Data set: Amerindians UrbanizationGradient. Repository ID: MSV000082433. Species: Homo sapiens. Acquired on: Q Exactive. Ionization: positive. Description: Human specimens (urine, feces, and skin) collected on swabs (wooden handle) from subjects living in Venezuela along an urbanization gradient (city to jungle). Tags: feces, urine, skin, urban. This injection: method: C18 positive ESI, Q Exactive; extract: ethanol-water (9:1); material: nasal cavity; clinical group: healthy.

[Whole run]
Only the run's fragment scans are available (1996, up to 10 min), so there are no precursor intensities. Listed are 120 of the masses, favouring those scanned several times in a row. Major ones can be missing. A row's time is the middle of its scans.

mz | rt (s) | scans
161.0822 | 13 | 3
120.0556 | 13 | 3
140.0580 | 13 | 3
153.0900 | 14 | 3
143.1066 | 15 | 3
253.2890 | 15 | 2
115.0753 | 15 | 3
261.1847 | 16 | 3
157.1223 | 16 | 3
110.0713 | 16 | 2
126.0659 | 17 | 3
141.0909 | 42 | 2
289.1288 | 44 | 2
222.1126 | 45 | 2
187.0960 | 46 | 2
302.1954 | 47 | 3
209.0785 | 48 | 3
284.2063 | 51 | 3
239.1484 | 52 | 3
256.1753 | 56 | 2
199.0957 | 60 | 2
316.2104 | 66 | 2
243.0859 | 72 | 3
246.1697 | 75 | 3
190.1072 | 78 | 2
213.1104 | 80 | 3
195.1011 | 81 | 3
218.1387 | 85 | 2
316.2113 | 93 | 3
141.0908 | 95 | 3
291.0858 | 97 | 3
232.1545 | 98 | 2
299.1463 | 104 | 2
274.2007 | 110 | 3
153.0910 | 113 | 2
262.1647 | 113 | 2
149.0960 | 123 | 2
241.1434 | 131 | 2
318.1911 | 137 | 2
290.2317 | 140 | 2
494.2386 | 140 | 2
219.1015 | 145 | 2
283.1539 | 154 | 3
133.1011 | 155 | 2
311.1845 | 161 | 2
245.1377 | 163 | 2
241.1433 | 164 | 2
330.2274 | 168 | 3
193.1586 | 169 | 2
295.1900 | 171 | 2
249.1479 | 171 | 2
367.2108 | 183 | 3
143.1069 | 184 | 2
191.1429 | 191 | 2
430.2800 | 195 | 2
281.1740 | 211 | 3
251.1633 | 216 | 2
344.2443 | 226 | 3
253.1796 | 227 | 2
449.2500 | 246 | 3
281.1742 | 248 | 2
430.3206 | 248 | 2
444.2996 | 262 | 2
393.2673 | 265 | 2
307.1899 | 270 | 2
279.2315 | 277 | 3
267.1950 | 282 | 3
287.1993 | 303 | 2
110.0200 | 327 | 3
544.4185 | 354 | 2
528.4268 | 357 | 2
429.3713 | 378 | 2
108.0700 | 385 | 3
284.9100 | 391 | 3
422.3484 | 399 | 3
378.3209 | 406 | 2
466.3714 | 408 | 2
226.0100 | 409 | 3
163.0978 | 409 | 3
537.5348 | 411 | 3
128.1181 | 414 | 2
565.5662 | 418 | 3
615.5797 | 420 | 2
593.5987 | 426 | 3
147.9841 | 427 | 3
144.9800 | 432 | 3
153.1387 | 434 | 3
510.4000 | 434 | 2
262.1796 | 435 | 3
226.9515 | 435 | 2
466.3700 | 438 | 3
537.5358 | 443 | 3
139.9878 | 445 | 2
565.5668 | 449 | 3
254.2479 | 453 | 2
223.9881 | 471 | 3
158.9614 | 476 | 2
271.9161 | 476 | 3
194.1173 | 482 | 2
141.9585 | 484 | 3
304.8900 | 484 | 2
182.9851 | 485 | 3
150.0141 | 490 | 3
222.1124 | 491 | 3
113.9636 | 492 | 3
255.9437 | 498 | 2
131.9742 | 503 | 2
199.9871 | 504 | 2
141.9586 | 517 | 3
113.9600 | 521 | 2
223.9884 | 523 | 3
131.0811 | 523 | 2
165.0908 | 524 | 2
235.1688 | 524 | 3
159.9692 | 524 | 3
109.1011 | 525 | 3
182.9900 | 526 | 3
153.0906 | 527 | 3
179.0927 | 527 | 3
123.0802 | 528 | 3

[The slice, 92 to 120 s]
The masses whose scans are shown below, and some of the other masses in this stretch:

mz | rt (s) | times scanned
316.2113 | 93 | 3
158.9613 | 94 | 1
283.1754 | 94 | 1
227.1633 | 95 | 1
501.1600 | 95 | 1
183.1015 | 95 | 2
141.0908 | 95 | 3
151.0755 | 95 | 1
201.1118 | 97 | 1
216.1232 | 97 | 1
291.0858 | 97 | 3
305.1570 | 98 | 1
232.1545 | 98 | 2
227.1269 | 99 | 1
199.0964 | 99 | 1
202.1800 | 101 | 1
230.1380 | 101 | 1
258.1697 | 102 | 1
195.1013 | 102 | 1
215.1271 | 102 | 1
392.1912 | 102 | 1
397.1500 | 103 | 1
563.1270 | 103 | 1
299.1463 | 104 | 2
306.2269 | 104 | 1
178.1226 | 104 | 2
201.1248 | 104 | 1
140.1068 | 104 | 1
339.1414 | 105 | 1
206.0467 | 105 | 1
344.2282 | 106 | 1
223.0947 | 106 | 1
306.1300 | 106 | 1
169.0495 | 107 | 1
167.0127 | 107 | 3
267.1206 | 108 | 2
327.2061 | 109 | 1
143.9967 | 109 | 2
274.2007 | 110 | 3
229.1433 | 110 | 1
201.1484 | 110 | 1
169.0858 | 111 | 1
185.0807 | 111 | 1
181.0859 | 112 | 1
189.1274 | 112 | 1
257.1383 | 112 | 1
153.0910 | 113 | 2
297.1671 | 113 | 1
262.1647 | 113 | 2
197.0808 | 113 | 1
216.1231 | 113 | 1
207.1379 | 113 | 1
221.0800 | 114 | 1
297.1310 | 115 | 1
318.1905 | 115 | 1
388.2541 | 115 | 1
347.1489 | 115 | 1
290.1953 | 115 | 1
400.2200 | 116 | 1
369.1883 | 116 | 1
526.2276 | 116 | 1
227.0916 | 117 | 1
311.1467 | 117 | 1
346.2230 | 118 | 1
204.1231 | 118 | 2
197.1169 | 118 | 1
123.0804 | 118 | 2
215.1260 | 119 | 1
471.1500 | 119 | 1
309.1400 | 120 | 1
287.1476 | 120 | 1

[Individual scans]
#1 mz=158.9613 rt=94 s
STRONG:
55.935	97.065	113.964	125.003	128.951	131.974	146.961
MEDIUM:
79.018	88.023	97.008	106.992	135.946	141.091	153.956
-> Likely salt cluster ion.

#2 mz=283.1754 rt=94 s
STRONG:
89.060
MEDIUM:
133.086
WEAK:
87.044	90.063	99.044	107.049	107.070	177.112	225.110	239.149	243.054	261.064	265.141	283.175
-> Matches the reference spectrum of Hexaethylene glycol. Formula C12H26O7, ion [M+H]+, structure OCCOCCOCCOCCOCCOCCO. Stereochemistry is not determined. Class: Organic oxygen compounds > Organooxygen compounds.
Fragment ions:
87.044 C4H7O2+
89.060 C4H9O2+ from *CCOCCO
177.112 C8H17O4+ from *CCOCCOCCOCCO
239.149 C10H23O6+
283.175 C12H27O7+ precursor

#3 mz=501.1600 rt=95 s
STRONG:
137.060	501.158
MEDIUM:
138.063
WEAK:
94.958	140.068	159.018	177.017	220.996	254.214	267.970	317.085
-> [M+Na]+ of C20H30O13; a weak lead is Kelampayoside A, COc1cc(OC2OC(COC3OCC(O)(CO)C3O)C(O)C(O)C2O)cc(OC)c1OC or something close to it.
Candidates for C20H30O13 [M+Na]+, with the chance of each:
Kelampayoside A, COc1cc(OC2OC(COC3OCC(O)(CO)C3O)C(O)C(O)C2O)cc(OC)c1OC 0.10
COc1cc(OC2OC(COC3OCC(O)C(O)C3O)C(O)C(O)C2O)cc(OC)c1OC 0.05
not listed 0.85
Fragment ions:
137.060 C8H9O2+
501.158 C20H30NaO13+ precursor

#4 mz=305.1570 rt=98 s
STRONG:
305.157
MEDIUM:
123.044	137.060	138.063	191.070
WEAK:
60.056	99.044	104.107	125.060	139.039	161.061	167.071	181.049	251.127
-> Appears at about the same time as scan 2, and together they fit one molecule, C12H26O7, as [M+H]+ there and [M+Na]+ here. Likely Hexaethylene glycol, OCCOCCOCCOCCOCCOCCO (C12H26O7, [M+Na]+). Likely class: Organooxygen compounds. Another ion of the same compound would help confirm this.
Fragment ions:
99.044 C5H7O2+
123.044 C7H7O2+
125.060 C7H9O2+
137.060 C8H9O2+
139.039 C7H7O3+
167.071 C9H11O3+
305.157 C12H26NaO7+ precursor

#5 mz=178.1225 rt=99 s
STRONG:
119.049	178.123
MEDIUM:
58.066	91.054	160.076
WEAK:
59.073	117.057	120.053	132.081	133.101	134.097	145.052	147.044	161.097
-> Ion C11H16NO+, likely [M]+ of C11H16NO; structure open.
Candidates for C11H16NO [M]+, with the chance of each:
(2-formylphenyl)methyl-trimethylazanium, C[N+](C)(C)Cc1ccccc1C=O 0.19
(3-formylphenyl)methyl-trimethylazanium, C[N+](C)(C)Cc1cccc(C=O)c1 0.05
trimethyl(phenacyl)azanium, C[N+](C)(C)CC(=O)c1ccccc1 0.03
not listed 0.73
Fragment ions:
58.066 C3H8N+
91.054 C7H7+
119.049 C8H7O+
132.081 C9H10N+
134.097 C9H12N+
178.123 C11H16NO+ precursor

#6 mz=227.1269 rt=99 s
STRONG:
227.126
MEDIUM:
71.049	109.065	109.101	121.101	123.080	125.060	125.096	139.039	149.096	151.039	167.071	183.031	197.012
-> Fragments with one fitting formula: 109.101 C8H13+, 71.049 C4H7O+. No formula scored well. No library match.

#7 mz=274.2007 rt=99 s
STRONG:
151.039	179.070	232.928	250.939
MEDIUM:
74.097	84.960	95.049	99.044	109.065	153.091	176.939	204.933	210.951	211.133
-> Best ion formula, uncertain: C14H28NO4+. This scan alone may not settle the call. Much of the strong signal is not assigned to this ion.

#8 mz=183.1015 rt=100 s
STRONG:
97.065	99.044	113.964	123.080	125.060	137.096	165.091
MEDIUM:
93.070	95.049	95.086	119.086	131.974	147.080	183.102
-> Ion C10H15O3+, likely [M+H]+ of C10H14O3; structure open.
Fragment ions:
93.070 C7H9+
95.049 C6H7O+
95.086 C7H11+
97.065 C6H9O+
99.044 C5H7O2+
119.086 C9H11+
125.060 C7H9O2+
137.096 C9H13O+
147.080 C10H11O+
165.091 C10H13O2+
183.102 C10H15O3+ precursor

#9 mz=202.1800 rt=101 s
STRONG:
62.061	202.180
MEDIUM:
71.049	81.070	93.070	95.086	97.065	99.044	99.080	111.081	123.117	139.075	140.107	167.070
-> Ion C11H24NO2+, likely [M+H]+ of C11H23NO2; structure open.
Fragment ions:
62.061 C2H8NO+
71.049 C4H7O+
81.070 C6H9+
93.070 C7H9+
95.086 C7H11+
97.065 C6H9O+
99.044 C5H7O2+
99.080 C6H11O+
111.081 C7H11O+
123.117 C9H15+
140.107 C8H14NO+
202.180 C11H24NO2+ precursor

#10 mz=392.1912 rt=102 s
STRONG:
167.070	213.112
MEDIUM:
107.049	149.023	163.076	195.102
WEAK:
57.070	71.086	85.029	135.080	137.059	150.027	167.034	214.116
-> [M+NH4]+ of C17H26O9; a weak lead is Dihydrosyringin, COc1cc(CCCO)cc(OC)c1OC1OC(CO)C(O)C(O)C1O or something close to it. Likely class: Organooxygen compounds.
Fragment ions:
57.070 C4H9+
71.086 C5H11+
85.029 C4H5O2+
107.049 C7H7O+
149.023 C8H5O3+
163.076 C10H11O2+
167.034 C8H7O4+
167.070 C9H11O3+
195.102 C11H15O3+
213.112 C11H17O4+

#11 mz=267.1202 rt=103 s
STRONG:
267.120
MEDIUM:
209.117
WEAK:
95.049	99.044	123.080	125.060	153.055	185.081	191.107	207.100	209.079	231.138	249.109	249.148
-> Ion C12H20NaO5+, likely [M+Na]+ of C12H20O5; structure open. This scan alone may not settle the call.
Fragment ions:
95.049 C6H7O+
99.044 C5H7O2+
125.060 C7H9O2+
153.055 C8H9O3+
185.081 C9H13O4+
191.107 C12H15O2+
207.100 C10H16NaO3+
209.079 C9H14NaO4+
209.117 C12H17O3+
249.109 C12H18NaO4+
267.120 C12H20NaO5+ precursor

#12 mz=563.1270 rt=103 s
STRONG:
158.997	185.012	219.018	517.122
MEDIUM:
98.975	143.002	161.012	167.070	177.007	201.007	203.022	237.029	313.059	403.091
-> Mass differences fit CH2O2 to 517.122. Tentative formulas, best first: C19H33O15P2+ 0.10. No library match.

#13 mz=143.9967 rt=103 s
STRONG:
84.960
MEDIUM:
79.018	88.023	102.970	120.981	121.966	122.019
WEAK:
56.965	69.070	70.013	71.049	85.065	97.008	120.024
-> Likely inorganic or metal-containing ion. This scan alone may not settle the call.

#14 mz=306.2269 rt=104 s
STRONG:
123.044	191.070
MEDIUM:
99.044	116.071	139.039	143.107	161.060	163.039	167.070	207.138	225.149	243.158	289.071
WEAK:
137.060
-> Best ion formula, uncertain: C15H32NO5+. This scan alone may not settle the call.
Fragment ions:
99.044 C5H7O2+
123.044 C7H7O2+
137.060 C8H9O2+
139.039 C7H7O3+
143.107 C8H15O2+
167.070 C9H11O3+
207.138 C13H19O2+
225.149 C13H21O3+
243.158 C13H23O4+

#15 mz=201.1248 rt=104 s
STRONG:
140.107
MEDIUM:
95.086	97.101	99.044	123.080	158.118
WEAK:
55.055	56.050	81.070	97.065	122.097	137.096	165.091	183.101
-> Ion formula C9H17N2O3+; adduct and structure open.
Fragment ions:
55.055 C4H7+
56.050 C3H6N+
81.070 C6H9+
95.086 C7H11+
97.065 C6H9O+
97.101 C7H13+
99.044 C5H7O2+
122.097 C8H12N+
140.107 C8H14NO+
158.118 C8H16NO2+

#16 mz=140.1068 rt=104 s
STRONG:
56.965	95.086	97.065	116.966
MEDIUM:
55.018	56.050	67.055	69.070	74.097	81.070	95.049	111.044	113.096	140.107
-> Ion formula C8H14NO+; adduct and structure open.
Fragment ions:
55.018 C3H3O+
56.050 C3H6N+
67.055 C5H7+
69.070 C5H9+
74.097 C4H12N+
81.070 C6H9+
95.049 C6H7O+
95.086 C7H11+
97.065 C6H9O+
113.096 C7H13O+
140.107 C8H14NO+ precursor

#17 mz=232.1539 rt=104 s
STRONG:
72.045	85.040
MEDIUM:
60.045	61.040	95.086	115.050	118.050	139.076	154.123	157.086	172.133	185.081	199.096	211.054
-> Best ion formula, uncertain: C11H22NO4+.
Fragment ions:
95.086 C7H11+
139.076 C8H11O2+
154.123 C9H16NO+
157.086 C8H13O3+
172.133 C9H18NO2+

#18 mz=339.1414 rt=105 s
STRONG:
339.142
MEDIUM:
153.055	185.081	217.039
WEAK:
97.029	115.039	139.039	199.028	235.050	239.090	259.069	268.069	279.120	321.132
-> Ion C15H24NaO7+, likely [M+Na]+ of C15H24O7; structure open.
Fragment ions:
97.029 C5H5O2+
115.039 C5H7O3+
139.039 C7H7O3+
153.055 C8H9O3+
185.081 C9H13O4+
239.090 C10H16NaO5+
279.120 C13H20NaO5+
321.132 C15H22NaO6+
339.142 C15H24NaO7+ precursor

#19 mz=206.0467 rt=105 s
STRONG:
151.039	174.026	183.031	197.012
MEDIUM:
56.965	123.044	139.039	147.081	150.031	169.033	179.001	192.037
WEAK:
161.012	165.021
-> Probably not a sample metabolite as such: calcium adduct ion, CaC7H13NO2Na+.

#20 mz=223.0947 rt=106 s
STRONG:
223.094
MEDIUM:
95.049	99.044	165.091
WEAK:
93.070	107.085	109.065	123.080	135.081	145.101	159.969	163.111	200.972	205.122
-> Best ion formula, uncertain: C10H16NaO4+.
Fragment ions:
93.070 C7H9+
95.049 C6H7O+
99.044 C5H7O2+
107.085 C8H11+
109.065 C7H9O+
165.091 C10H13O2+
223.094 C10H16NaO4+ precursor

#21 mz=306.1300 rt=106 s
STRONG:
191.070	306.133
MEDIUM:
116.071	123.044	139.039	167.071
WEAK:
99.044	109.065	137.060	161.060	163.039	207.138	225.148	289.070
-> Fragments with one fitting formula: 116.071 C5H10NO2+. No formula scored well. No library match.

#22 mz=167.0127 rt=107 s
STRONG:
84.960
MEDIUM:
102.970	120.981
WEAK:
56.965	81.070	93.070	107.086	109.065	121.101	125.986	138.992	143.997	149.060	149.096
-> Likely inorganic or metal-containing ion.

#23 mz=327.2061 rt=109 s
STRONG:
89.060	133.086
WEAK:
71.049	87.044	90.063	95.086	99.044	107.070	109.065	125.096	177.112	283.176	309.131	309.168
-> Best ion formula, uncertain: C20H27N2O2+. Another ion of the same compound would help confirm this.
Fragment ions:
87.044 C4H7O2+
99.044 C5H7O2+

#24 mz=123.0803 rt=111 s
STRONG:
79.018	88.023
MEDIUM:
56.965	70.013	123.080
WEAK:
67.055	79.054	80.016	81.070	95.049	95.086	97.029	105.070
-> Ion C8H11O+, likely [M+H]+ of C8H10O; structure open.

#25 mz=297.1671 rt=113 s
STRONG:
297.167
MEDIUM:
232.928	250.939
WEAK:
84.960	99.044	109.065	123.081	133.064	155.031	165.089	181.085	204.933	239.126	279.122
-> Likely inorganic or metal-containing ion. This scan alone may not settle the call.

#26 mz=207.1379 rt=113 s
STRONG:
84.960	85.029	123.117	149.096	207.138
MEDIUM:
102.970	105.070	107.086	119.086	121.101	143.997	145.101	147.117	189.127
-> Ion C13H19O2+, likely [M+H]+ of C13H18O2; structure open.
Fragment ions:
85.029 C4H5O2+
105.070 C8H9+
107.086 C8H11+
119.086 C9H11+
123.117 C9H15+
145.101 C11H13+
147.117 C11H15+
149.096 C10H13O+
189.127 C13H17O+
207.138 C13H19O2+ precursor

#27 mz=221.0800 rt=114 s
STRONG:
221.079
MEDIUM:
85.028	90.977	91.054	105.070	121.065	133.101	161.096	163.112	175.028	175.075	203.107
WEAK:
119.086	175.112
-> Mass differences fit CH2O2 to 175.075. Fragments with one fitting formula: 119.086 C9H11+, 105.070 C8H9+, 91.054 C7H7+, 85.028 C4H5O2+. Commonly read as 91.054 (benzyl or tropylium), though other structures fit. No formula scored well. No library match.

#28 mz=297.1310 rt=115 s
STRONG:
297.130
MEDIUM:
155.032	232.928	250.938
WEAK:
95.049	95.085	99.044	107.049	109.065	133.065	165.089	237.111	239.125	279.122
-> Best ion formula, uncertain: C13H22NaO6+.
Fragment ions:
95.049 C6H7O+
95.085 C7H11+
99.044 C5H7O2+
107.049 C7H7O+
109.065 C7H9O+
133.065 C9H9O+
155.032 C5H8NaO4+
165.089 C8H14NaO2+
239.125 C11H20NaO4+
279.122 C13H20NaO5+
297.130 C13H22NaO6+ precursor

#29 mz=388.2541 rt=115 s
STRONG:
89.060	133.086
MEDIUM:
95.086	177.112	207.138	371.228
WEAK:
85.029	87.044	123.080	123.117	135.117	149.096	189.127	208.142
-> Likely Octaethylene glycol, OCCOCCOCCOCCOCCOCCOCCOCCO (C16H34O9, [M+NH4]+). Likely class: Organooxygen compounds.
Candidates for C16H34O9 [M+NH4]+, with the chance of each:
Octaethylene glycol, OCCOCCOCCOCCOCCOCCOCCOCCO 0.72
not listed 0.28
Fragment ions:
85.029 C4H5O2+
87.044 C4H7O2+
89.060 C4H9O2+ from *CCOCCO
95.086 C7H11+
123.117 C9H15+
149.096 C10H13O+
177.112 C8H17O4+ from *CCOCCOCCOCCO
207.138 C13H19O2+
371.228 C16H35O9+

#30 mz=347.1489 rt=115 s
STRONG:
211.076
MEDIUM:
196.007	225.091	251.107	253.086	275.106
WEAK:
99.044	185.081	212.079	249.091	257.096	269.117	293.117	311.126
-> [M+H]+ of C19H22O6; a weak lead is Oc1ccc2cc1-c1cc(ccc1O)CC(O)C(O)CC(O)C(O)C2 or something close to it.
Candidates for C19H22O6 [M+H]+, with the chance of each:
Oc1ccc2cc1-c1cc(ccc1O)CC(O)C(O)CC(O)C(O)C2 0.35
Oc1ccc2cc1-c1cc(ccc1O)CC(O)C(O)C(O)CC(O)C2 0.11
not listed 0.54
Fragment ions:
185.081 C9H13O4+
211.076 C14H11O2+
225.091 C15H13O2+
251.107 C17H15O2+
253.086 C16H13O3+
257.096 C19H13O+
269.117 C17H17O3+
275.106 C19H15O2+
293.117 C19H17O3+
311.126 C19H19O4+

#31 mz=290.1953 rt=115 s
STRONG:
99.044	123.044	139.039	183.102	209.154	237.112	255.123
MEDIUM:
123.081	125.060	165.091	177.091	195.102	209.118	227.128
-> Best ion formula, uncertain: C14H28NO5+. This scan alone may not settle the call.
Fragment ions:
99.044 C5H7O2+
123.044 C7H7O2+
125.060 C7H9O2+
139.039 C7H7O3+
177.091 C11H13O2+
195.102 C11H15O3+
209.118 C12H17O3+
209.154 C13H21O2+
227.128 C12H19O4+

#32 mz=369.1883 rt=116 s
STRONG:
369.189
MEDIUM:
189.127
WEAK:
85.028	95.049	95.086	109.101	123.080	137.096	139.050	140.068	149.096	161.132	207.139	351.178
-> Best ion formula, uncertain: C19H29O7+. This scan alone may not settle the call.
Fragment ions:
85.028 C4H5O2+
95.049 C6H7O+
95.086 C7H11+
109.101 C8H13+
137.096 C9H13O+
149.096 C10H13O+
161.132 C12H17+
189.127 C13H17O+
207.139 C13H19O2+
369.189 C19H29O7+ precursor

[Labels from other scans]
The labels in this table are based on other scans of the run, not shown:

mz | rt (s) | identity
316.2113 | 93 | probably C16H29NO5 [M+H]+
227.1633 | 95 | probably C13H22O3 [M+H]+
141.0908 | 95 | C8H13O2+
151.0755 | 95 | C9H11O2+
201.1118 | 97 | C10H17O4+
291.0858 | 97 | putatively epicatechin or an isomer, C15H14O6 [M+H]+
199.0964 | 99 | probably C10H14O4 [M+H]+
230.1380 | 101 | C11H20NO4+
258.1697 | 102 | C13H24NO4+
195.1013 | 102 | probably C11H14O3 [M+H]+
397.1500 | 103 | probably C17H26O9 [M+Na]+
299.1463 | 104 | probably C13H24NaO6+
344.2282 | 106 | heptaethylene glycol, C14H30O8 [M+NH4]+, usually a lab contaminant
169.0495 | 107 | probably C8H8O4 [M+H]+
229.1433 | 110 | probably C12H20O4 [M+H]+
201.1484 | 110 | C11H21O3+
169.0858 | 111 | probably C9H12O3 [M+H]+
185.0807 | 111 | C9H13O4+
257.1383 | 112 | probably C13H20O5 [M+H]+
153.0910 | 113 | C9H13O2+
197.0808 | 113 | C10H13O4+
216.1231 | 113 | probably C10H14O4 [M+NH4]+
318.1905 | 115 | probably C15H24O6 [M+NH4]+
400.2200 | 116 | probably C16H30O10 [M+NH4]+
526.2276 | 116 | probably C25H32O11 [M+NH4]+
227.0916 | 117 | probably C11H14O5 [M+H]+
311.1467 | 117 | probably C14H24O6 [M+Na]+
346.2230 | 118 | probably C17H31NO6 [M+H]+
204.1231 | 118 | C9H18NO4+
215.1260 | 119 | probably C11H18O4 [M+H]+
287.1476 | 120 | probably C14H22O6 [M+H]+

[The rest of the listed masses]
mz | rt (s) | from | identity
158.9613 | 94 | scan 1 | probably a salt cluster ion
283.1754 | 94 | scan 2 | putatively Hexaethylene glycol, C12H26O7 [M+H]+, usually a lab contaminant
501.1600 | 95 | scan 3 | tentatively Kelampayoside A or an isomer, C20H30O13 [M+Na]+
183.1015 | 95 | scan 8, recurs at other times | probably C10H14O3 [M+H]+ (perhaps background, or a peak's tail)
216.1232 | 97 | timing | probably [M+NH4]+ of the molecule that gives 199.0964 (C10H14O4)
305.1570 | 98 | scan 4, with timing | probably [M+Na]+ of the molecule that gives 283.1754 (putatively Hexaethylene glycol), usually a lab contaminant
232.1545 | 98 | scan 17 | tentatively C11H22NO4+
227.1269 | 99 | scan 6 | unlabelled
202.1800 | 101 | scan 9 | probably C11H23NO2 [M+H]+
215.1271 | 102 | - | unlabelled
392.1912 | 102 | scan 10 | tentatively Dihydrosyringin or an isomer, C17H26O9 [M+NH4]+
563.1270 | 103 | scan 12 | unlabelled
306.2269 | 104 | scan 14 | tentatively C15H32NO5+
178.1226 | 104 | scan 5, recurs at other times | probably C11H16NO [M]+ (perhaps background, or a peak's tail)
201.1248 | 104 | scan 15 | C9H17N2O3+
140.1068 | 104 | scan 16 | C8H14NO+
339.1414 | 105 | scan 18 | probably C15H24O7 [M+Na]+
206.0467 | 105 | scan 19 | probably a calcium adduct ion
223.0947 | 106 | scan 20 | tentatively C10H16NaO4+
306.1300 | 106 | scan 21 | unlabelled
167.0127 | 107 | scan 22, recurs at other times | probably an inorganic or metal-containing ion (perhaps background, or a peak's tail)
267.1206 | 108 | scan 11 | probably C12H20O5 [M+Na]+
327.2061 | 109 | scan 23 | tentatively C20H27N2O2+
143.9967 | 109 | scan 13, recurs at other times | probably an inorganic or metal-containing ion (perhaps background, or a peak's tail)
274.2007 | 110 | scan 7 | tentatively C14H28NO4+ (the spectrum may be mixed)
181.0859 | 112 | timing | probably [M+H-H2O]+ of the molecule that gives 216.1231 (C10H14O4)
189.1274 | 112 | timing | probably [M+H-H2O]+ of the molecule that gives 207.1379 (C13H18O2)
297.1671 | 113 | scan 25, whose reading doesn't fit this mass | unlabelled
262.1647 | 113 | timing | probably [M+NH4]+ of the molecule that gives 267.1206 (C12H20O5)
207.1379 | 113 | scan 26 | probably C13H18O2 [M+H]+
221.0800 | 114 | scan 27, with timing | probably [M+Na]+ of the molecule that gives 216.1231 (C10H14O4)
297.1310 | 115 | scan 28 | tentatively C13H22NaO6+
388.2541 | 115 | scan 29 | likely Octaethylene glycol, C16H34O9 [M+NH4]+, usually a lab contaminant
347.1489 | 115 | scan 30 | tentatively Oc1ccc2cc1-c1cc(ccc1O)CC(O)C(O)CC(O)C(O)C2 or an isomer, C19H22O6 [M+H]+
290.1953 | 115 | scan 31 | tentatively C14H28NO5+
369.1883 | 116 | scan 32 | tentatively C19H29O7+
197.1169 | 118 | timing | probably [M+H-H2O]+ of the molecule that gives 215.1260 (C11H18O4)
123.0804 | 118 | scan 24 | probably C8H10O [M+H]+
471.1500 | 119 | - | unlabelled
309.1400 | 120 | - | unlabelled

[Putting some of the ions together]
- At 94 s, 2 masses probably come from one molecule, putatively Hexaethylene glycol (C12H26O7), usually a lab contaminant: 283.1754 [M+H]+ and 305.1570 [M+Na]+.
- At 99 s, 2 masses probably come from one molecule, C10H14O4: 199.0964 [M+H]+ and 216.1232 [M+NH4]+.
- At 108 s, 2 masses probably come from one molecule, C12H20O5: 267.1206 [M+Na]+ and 262.1647 [M+NH4]+.
- At 113 s, 3 masses probably come from one molecule, C10H14O4: 216.1231 [M+NH4]+, 221.0800 [M+Na]+ and 181.0859 [M+H-H2O]+.
- At 113 s, 2 masses probably come from one molecule, C13H18O2: 207.1379 [M+H]+ and 189.1274 [M+H-H2O]+.
- At 119 s, 2 masses probably come from one molecule, C11H18O4: 215.1260 [M+H]+ and 197.1169 [M+H-H2O]+.